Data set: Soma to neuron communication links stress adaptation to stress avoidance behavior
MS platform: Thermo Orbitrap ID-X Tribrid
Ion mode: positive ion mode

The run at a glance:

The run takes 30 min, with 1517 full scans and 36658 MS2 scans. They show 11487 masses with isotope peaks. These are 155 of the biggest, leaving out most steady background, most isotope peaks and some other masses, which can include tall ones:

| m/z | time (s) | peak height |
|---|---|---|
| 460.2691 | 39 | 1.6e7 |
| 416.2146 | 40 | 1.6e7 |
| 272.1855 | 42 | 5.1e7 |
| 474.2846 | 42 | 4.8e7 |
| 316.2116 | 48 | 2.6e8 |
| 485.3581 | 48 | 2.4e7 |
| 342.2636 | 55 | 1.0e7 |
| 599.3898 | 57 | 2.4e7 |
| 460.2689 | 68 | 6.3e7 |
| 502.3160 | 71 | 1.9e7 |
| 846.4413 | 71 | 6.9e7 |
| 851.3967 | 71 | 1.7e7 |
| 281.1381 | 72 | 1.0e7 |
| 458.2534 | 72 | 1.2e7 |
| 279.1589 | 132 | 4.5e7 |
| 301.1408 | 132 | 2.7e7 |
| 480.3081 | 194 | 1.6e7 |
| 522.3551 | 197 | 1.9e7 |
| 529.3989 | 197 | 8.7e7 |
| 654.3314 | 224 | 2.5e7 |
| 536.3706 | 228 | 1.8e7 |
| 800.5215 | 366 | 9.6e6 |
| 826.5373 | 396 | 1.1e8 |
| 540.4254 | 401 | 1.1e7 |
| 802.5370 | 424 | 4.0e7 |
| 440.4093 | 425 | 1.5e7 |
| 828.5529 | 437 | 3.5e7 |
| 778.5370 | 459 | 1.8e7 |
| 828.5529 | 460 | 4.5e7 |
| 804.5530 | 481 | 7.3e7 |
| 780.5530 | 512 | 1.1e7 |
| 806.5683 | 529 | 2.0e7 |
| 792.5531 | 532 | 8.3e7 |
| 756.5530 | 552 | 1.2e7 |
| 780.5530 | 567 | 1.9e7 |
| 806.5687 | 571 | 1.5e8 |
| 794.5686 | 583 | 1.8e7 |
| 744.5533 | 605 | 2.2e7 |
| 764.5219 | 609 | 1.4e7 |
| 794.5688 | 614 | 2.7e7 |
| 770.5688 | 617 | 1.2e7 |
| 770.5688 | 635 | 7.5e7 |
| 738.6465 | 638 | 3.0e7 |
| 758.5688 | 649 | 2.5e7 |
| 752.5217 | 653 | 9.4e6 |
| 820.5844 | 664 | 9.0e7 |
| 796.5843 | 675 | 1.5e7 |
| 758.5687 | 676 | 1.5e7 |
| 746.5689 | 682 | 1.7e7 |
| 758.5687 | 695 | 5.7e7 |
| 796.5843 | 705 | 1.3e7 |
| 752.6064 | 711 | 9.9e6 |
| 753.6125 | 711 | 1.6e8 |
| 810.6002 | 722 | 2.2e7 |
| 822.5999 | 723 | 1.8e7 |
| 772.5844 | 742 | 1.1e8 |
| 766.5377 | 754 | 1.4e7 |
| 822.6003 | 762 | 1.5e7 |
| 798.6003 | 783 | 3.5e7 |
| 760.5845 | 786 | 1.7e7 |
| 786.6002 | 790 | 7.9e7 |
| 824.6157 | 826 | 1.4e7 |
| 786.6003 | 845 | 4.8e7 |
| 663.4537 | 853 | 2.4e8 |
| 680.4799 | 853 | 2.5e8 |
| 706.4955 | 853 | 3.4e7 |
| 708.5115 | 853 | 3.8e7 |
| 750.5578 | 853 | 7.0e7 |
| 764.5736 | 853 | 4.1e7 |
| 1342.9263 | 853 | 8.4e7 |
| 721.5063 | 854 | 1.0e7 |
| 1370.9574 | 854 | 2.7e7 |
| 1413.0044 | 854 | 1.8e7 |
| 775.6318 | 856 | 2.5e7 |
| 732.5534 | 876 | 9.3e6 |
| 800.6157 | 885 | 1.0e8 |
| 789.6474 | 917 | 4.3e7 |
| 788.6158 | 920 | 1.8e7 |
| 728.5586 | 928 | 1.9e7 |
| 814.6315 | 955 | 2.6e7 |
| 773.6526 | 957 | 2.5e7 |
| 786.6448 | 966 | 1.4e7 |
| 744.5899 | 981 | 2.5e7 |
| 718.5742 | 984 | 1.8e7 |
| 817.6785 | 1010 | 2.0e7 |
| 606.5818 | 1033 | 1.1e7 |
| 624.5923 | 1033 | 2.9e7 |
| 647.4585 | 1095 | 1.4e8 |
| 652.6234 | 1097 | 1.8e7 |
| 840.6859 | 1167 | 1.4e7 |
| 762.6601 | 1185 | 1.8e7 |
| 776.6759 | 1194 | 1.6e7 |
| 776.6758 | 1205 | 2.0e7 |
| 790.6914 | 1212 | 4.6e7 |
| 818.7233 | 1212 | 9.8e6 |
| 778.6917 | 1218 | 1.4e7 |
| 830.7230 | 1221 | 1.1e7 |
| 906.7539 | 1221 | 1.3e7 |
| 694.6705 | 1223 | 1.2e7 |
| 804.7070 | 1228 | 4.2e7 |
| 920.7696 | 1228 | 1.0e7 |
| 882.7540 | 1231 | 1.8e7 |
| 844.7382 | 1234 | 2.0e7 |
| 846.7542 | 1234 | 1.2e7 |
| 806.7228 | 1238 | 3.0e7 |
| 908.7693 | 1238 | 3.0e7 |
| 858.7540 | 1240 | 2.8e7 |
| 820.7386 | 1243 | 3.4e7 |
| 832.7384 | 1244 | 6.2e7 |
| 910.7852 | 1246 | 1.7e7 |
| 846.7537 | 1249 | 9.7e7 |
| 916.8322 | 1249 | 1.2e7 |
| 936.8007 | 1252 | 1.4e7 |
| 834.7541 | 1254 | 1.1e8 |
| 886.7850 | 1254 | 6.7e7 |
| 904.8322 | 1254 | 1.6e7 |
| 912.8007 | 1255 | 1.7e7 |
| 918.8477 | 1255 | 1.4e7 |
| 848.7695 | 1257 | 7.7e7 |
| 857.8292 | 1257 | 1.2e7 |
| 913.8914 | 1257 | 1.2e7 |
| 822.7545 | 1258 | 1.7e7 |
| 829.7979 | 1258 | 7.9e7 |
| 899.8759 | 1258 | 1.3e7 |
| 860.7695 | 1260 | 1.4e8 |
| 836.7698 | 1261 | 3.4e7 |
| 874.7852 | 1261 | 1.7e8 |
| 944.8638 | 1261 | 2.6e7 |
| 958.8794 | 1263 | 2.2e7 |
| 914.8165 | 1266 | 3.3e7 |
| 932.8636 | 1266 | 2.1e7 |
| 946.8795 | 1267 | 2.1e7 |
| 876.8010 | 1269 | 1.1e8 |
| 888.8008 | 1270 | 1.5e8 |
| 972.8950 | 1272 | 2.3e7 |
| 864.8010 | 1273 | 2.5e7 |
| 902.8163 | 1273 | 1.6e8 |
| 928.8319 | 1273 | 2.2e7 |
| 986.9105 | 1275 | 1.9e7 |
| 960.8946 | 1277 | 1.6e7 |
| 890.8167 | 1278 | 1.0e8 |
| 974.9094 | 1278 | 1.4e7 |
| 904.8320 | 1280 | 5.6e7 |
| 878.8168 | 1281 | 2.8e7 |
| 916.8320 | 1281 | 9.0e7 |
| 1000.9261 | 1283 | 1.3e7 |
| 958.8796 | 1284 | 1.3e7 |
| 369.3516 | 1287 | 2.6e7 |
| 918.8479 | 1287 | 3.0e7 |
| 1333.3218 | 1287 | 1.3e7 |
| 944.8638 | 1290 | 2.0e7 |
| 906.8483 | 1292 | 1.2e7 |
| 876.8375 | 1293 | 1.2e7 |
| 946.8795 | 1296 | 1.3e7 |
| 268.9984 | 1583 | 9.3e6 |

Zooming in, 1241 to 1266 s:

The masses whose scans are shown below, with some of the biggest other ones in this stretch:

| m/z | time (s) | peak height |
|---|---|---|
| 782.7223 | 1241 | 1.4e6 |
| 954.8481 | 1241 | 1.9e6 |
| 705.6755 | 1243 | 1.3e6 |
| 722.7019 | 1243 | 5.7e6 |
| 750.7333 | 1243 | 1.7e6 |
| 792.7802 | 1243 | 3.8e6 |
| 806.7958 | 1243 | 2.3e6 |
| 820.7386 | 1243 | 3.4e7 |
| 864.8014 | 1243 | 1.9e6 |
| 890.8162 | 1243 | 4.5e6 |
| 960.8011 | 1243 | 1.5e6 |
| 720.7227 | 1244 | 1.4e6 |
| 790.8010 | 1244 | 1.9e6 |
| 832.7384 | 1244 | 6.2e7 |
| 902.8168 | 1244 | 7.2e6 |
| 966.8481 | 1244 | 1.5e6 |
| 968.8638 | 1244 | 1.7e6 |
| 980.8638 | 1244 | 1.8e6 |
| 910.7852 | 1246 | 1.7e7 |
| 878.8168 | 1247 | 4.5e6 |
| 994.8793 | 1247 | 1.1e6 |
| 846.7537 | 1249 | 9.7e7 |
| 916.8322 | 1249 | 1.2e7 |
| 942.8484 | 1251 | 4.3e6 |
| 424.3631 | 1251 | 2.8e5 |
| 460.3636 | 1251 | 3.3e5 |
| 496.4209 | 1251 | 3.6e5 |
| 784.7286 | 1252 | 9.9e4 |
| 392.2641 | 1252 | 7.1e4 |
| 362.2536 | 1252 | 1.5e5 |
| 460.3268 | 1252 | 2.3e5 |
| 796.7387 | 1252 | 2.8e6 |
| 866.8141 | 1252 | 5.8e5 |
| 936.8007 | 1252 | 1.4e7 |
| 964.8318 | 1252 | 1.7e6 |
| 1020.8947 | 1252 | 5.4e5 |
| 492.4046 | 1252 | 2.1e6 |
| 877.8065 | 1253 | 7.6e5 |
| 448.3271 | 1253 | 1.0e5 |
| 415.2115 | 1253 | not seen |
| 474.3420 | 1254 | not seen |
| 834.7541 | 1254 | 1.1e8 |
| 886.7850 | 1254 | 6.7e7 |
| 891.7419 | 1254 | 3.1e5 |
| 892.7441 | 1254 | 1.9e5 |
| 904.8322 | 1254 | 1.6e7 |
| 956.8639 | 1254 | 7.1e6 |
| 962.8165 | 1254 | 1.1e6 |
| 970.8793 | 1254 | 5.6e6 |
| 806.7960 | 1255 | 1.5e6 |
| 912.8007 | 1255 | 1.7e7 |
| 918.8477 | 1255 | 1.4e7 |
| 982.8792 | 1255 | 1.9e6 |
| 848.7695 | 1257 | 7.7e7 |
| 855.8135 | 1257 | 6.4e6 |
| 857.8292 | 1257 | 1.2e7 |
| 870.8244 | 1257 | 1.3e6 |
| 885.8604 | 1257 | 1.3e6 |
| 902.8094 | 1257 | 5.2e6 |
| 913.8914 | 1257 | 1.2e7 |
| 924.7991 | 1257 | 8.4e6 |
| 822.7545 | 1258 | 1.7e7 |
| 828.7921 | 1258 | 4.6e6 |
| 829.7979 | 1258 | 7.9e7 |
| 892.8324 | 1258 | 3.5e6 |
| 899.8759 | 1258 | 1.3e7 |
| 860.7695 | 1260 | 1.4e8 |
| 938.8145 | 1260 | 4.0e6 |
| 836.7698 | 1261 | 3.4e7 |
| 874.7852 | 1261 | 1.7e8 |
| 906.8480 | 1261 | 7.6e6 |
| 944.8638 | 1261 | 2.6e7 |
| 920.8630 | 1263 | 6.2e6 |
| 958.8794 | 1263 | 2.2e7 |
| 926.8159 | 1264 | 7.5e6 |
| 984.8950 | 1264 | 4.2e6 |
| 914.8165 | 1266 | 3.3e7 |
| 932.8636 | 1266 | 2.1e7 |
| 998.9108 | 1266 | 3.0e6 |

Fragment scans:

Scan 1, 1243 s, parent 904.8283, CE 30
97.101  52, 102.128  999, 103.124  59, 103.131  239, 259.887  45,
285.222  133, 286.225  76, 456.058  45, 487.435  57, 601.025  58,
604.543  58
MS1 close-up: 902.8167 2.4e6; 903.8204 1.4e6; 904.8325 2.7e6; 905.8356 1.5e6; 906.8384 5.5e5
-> Low-mass fragments fit 102.128 C6H16N+, 97.101 C7H13+.

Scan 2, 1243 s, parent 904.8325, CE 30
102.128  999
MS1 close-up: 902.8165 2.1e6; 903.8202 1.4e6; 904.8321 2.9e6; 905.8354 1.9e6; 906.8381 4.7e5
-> Composition C57H110NO6+; not identified further.

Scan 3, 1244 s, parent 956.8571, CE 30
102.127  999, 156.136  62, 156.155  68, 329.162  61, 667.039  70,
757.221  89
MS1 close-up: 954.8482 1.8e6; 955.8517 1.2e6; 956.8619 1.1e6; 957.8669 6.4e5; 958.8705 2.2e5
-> Tentative composition C61H112NO6+. The selected precursor is its M+2 isotope peak.

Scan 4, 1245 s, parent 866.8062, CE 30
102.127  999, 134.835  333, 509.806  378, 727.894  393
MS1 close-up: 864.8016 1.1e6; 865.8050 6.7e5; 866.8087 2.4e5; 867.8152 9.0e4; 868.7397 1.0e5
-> Tentative composition C54H106NO6+. The selected precursor is its M+2 isotope peak.

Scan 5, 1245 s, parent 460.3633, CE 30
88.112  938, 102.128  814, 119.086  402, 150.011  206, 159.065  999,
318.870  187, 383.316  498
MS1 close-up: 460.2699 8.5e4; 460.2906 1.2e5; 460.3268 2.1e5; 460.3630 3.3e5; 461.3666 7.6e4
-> Composition C25H50NO6+; not identified further.
Assigned peaks:
  383.316 C23H43O4+ (loss of C2H7NO2)
  159.065 C7H11O4+
  119.086 C9H11+

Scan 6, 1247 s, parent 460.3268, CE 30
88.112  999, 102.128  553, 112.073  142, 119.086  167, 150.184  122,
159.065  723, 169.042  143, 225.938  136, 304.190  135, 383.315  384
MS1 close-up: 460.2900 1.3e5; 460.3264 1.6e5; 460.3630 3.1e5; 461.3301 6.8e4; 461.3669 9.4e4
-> Tentative formulas, best first: C24H46NO7+ 0.73. Under C24H46NO7+: fragments: 383.315 C23H43O4+, 159.065 C7H11O4+, 119.086 C9H11+. The spectrum may be mixed.

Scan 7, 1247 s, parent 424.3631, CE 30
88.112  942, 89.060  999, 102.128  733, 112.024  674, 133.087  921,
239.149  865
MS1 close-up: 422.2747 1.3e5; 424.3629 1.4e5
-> Composition C22H50NO6+; not identified further. Likely class: Organooxygen compounds. A better scan would help confirm this.
Assigned peaks:
  239.149 C10H23O6+

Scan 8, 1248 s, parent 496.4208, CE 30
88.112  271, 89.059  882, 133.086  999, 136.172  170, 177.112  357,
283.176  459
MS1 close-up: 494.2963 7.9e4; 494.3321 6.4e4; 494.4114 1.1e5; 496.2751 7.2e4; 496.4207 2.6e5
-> Composition C26H58NO7+; not identified further. Likely class: Organooxygen compounds.

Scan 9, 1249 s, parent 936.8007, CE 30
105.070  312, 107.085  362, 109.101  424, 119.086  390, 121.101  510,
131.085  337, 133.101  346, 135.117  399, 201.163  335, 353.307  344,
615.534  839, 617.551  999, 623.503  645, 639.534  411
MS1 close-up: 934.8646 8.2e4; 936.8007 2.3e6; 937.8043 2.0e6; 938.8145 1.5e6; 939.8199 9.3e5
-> Composition C60H106NO6+; not identified further.
Assigned peaks:
  639.534 C42H71O4+
  623.503 C41H67O4+
  617.551 C43H71NO+•
  615.534 C40H71O4+
  353.307 C25H39N+•
  201.163 C15H21+
  135.117 C10H15+
  133.101 C10H13+
  131.085 C10H11+
  121.101 C9H13+
  119.086 C9H11+
  109.101 C8H13+
  107.085 C8H11+
  105.070 C8H9+

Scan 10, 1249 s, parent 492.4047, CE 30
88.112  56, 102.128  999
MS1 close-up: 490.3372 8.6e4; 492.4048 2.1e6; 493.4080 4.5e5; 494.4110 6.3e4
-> Tentative composition C30H54NO4+.
Assigned peaks:
  102.128 C6H16N+
  88.112 C5H14N+

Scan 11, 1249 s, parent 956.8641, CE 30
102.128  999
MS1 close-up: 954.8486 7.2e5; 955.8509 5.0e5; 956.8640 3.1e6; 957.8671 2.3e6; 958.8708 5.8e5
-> Tentative composition C61H114NO6+.

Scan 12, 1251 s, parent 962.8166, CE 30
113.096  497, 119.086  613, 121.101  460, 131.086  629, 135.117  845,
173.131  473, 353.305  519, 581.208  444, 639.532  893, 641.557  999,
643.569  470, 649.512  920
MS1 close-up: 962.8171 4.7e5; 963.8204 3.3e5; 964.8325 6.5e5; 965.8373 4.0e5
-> Composition C62H108NO6+; not identified further. Likely class: Glycerolipids.
Assigned peaks:
  643.569 C45H73NO+•
  639.532 C42H71O4+
  353.305 C22H41O3+
  173.131 C13H17+
  135.117 C10H15+
  131.086 C10H11+
  121.101 C9H13+
  119.086 C9H11+
  113.096 C7H13O+

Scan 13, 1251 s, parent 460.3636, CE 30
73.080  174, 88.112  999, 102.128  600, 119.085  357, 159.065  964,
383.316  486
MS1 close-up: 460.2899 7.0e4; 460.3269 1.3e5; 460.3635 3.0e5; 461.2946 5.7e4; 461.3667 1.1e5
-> Composition C25H50NO6+; not identified further.
Assigned peaks:
  159.065 C7H11O4+
  119.085 C9H11+

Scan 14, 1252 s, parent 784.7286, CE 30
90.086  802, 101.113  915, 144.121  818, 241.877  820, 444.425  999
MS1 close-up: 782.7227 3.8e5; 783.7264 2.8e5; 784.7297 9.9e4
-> Tentative composition C48H96NO6+. The selected precursor is its M+2 isotope peak.

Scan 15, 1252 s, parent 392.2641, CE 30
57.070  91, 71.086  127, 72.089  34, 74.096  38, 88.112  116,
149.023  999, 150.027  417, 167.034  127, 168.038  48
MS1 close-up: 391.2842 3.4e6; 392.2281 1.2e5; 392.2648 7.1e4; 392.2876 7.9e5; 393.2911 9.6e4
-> Tentative composition C19H38NO7+. This ion alone may not settle the call. The spectrum may be mixed.
Assigned peaks:
  167.034 C8H7O4+
  149.023 C8H5O3+
  88.112 C5H14N+
  71.086 C5H11+
  57.070 C4H9+

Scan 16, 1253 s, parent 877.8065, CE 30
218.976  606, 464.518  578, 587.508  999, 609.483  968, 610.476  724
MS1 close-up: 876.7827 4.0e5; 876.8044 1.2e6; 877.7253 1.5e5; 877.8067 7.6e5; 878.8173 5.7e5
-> Composition C55H106NO6+; not identified further. The selected precursor is its M+1 isotope peak.

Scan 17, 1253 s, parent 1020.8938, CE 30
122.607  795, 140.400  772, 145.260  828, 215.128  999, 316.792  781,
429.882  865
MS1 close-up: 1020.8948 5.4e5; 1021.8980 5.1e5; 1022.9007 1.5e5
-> Tentative composition C66H118NO6+. A better scan would help confirm this. Much of the strong signal is not assigned to this ion.

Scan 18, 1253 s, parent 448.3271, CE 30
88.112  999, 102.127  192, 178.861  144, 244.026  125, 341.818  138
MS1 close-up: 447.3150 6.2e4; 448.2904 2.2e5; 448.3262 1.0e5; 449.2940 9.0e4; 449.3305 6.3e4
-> Low-mass fragments fit 102.127 C6H16N+, 88.112 C5H14N+. The spectrum may be mixed.

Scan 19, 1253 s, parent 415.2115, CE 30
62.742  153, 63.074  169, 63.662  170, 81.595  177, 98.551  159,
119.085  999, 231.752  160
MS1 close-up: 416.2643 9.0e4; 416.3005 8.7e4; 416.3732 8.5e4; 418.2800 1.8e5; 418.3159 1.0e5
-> Tentative composition C24H31O6+.
Assigned peaks:
  119.085 C9H11+
Ranked candidates:
  Schizandrin, COc1cc2c(c(OC)c1OC)-c1c(cc(OC)c(OC)c1OC)CC(C)(O)C(C)C2 as [M+H-H2O]+, p=0.26
  Dimethyldibenzylidene sorbitol, Cc1ccc(C2OC3COC(c4ccc(C)c(C)c4)OC3C(C(O)CO)O2)cc1C as [M+H]+, p=0.07
  not listed, p=0.67

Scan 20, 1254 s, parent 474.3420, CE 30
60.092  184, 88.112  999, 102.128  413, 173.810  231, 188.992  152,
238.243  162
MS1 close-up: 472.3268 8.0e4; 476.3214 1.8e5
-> Low-mass fragments fit 102.128 C6H16N+, 88.112 C5H14N+. Tentative formulas, best first: C25H48NO7+ 0.30.

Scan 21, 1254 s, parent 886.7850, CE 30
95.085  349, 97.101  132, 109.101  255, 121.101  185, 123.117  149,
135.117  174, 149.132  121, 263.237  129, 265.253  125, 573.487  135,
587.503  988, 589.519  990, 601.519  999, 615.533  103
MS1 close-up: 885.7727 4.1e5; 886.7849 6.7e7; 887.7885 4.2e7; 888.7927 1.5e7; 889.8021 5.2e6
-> [M+NH4]+ of TG 53:4, C56H100O6 (rule-based lipid annotation).
Assigned peaks:
  615.533 C40H71O4+
  601.519 C39H69O4+
  589.519 C38H69O4+
  587.503 C38H67O4+
  573.487 C37H65O4+
  265.253 C18H33O+
  263.237 C18H31O+
  149.132 C11H17+
  135.117 C10H15+
  123.117 C9H15+
  121.101 C9H13+
  109.101 C8H13+
  97.101 C7H13+
  95.085 C7H11+

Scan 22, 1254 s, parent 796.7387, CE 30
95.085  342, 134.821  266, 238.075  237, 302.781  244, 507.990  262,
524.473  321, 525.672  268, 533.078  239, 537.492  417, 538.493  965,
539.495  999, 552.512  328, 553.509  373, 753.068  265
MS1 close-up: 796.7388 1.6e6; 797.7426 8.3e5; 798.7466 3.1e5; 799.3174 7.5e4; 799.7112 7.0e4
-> Tentative composition C49H98NO6+.

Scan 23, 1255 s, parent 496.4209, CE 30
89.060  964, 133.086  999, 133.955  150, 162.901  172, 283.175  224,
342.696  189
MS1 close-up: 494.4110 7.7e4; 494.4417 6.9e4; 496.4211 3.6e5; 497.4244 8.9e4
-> C26H58NO7+; most likely C26H54O7 as [M+NH4]+. No structure assigned.
Assigned peaks:
  283.175 C12H27O7+

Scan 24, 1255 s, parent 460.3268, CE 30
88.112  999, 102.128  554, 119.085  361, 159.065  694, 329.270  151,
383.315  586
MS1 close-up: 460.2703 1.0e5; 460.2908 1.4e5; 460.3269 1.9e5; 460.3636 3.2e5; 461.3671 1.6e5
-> Tentative formulas, best first: C24H46NO7+ 0.90. Under C24H46NO7+: fragments: 383.315 C23H43O4+, 159.065 C7H11O4+, 119.085 C9H11+. The spectrum may be mixed.

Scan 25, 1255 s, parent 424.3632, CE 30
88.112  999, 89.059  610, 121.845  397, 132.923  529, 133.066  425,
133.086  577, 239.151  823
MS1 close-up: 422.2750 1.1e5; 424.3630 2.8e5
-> Composition C22H50NO6+; not identified further. Likely class: Organooxygen compounds. A better scan would help confirm this.

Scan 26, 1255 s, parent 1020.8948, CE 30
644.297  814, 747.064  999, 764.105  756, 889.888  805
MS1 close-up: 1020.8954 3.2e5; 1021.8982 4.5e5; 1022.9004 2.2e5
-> Tentative composition C66H118NO6+. A better scan would help confirm this. Much of the strong signal is not assigned to this ion.

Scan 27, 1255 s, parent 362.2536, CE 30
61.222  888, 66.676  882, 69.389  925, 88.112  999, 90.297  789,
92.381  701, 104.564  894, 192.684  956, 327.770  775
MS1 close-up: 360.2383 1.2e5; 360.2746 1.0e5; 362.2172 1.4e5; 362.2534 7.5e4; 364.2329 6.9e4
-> Tentative composition C18H36NO6+. This ion alone may not settle the call. Much of the strong signal is not assigned to this ion. The spectrum may be mixed.

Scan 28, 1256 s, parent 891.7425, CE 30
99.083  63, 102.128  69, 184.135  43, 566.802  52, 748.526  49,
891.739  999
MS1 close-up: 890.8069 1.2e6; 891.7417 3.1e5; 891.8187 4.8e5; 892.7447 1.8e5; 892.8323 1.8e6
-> Comes out with scan 21, and the two masses fit one molecule, C56H100O6, as [M+NH4]+ there and [M+Na]+ here. The ion is then C56H100NaO6+.

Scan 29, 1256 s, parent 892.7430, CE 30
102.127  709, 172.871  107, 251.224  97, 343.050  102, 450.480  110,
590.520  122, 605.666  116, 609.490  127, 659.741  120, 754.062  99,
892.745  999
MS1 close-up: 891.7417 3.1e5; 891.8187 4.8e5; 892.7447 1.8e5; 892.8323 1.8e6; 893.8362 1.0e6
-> Tentative composition C56H100NaO6+. The selected precursor is its M+1 isotope peak. The spectrum may be mixed.

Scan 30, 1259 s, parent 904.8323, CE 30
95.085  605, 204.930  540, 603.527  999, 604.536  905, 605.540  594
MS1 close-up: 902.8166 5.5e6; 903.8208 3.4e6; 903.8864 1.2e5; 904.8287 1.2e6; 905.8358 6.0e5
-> Composition C57H110NO6+; not identified further.

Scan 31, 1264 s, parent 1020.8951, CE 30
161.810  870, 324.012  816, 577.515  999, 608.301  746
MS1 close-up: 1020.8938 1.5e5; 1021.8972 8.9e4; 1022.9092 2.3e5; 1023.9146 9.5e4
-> Tentative composition C66H118NO6+. A better scan would help confirm this. Much of the strong signal is not assigned to this ion.

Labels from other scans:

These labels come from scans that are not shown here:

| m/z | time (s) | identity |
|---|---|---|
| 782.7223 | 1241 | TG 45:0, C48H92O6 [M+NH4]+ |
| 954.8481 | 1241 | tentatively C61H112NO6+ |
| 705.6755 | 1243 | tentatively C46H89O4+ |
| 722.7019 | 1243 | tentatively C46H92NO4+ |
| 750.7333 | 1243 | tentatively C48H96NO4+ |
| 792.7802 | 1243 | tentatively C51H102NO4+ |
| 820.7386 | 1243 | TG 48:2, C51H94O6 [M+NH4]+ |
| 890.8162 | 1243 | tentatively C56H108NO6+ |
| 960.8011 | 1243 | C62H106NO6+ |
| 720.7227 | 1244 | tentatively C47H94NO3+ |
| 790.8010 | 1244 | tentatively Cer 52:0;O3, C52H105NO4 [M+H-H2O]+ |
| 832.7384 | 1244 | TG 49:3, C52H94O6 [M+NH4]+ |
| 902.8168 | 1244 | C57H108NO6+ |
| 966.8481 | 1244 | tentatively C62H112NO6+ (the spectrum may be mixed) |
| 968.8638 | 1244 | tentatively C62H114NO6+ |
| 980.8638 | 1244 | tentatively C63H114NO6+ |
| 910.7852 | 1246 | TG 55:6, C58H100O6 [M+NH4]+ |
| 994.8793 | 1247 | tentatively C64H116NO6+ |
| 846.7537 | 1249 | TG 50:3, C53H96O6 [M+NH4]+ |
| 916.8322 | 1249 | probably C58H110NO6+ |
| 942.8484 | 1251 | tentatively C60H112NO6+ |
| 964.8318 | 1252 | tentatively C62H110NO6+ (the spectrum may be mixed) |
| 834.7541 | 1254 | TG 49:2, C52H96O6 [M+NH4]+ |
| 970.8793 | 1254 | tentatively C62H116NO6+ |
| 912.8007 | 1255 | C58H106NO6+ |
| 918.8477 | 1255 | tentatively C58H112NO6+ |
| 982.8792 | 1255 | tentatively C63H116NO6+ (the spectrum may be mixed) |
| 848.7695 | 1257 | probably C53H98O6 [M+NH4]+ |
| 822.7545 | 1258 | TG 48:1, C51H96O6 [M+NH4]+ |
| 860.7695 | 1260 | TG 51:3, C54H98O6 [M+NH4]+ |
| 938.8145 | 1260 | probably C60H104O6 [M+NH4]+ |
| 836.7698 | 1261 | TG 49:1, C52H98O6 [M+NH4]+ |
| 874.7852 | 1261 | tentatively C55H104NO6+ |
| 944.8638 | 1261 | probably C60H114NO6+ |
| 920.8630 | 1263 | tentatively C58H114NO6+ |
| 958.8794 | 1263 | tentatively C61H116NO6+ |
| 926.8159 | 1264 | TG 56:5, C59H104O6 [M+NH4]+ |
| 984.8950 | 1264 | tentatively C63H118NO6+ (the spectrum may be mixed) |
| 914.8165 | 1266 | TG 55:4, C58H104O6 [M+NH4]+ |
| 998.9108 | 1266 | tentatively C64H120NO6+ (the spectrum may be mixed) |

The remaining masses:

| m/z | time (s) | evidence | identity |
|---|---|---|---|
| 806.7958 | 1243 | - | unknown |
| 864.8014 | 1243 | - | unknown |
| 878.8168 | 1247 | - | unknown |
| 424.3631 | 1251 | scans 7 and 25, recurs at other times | probably C22H50NO6+ (perhaps background, or a peak's tail) |
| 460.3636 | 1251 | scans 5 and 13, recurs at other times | C25H50NO6+ (perhaps background, or a peak's tail) |
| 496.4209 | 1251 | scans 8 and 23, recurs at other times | probably C26H54O7 [M+NH4]+ (perhaps background, or a peak's tail) |
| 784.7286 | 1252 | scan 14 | perhaps an isotope peak of C48H96NO6+ |
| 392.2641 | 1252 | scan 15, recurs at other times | tentatively C19H38NO7+ (the spectrum may be mixed) (perhaps background, or a peak's tail) |
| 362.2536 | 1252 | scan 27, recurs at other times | tentatively C18H36NO6+ (the spectrum may be mixed) (perhaps background, or a peak's tail) |
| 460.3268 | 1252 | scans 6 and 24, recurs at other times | unknown (perhaps background, or a peak's tail) |
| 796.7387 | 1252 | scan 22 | tentatively C49H98NO6+ |
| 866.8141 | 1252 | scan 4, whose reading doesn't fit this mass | unknown |
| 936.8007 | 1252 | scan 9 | C60H106NO6+ |
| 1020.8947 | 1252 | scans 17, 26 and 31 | tentatively C66H118NO6+ (the spectrum may be mixed) |
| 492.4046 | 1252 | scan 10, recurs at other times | tentatively C30H54NO4+ (perhaps background, or a peak's tail) |
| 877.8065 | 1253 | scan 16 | perhaps an isotope peak of C55H106NO6+ |
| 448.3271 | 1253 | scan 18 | unknown |
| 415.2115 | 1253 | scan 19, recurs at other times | tentatively C24H31O6+ (not in the survey scan, so doubtful) (perhaps background, or a peak's tail) |
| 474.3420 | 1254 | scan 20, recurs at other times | unknown (perhaps background, or a peak's tail) |
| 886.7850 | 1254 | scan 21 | TG 53:4, C56H100O6 [M+NH4]+ |
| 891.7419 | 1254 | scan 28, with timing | probably [M+Na]+ of the molecule that gives 886.7850 (TG 53:4) |
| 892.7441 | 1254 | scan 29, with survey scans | probably an isotope peak of 891.7419 |
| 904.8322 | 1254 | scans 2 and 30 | C57H110NO6+ |
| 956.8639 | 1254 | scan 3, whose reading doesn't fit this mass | unknown |
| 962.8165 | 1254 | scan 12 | C62H108NO6+ |
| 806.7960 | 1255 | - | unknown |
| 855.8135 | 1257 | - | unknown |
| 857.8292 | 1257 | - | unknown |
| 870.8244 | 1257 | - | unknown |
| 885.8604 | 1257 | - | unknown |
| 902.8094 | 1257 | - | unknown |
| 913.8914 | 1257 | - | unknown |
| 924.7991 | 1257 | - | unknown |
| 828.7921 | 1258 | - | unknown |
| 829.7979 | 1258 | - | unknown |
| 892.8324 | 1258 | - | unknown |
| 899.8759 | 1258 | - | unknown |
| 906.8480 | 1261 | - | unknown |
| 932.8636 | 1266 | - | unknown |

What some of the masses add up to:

- At 1254 s, 2 masses probably come from one molecule, TG 53:4 (C56H100O6): 886.7850 [M+NH4]+ and 891.7419 [M+Na]+.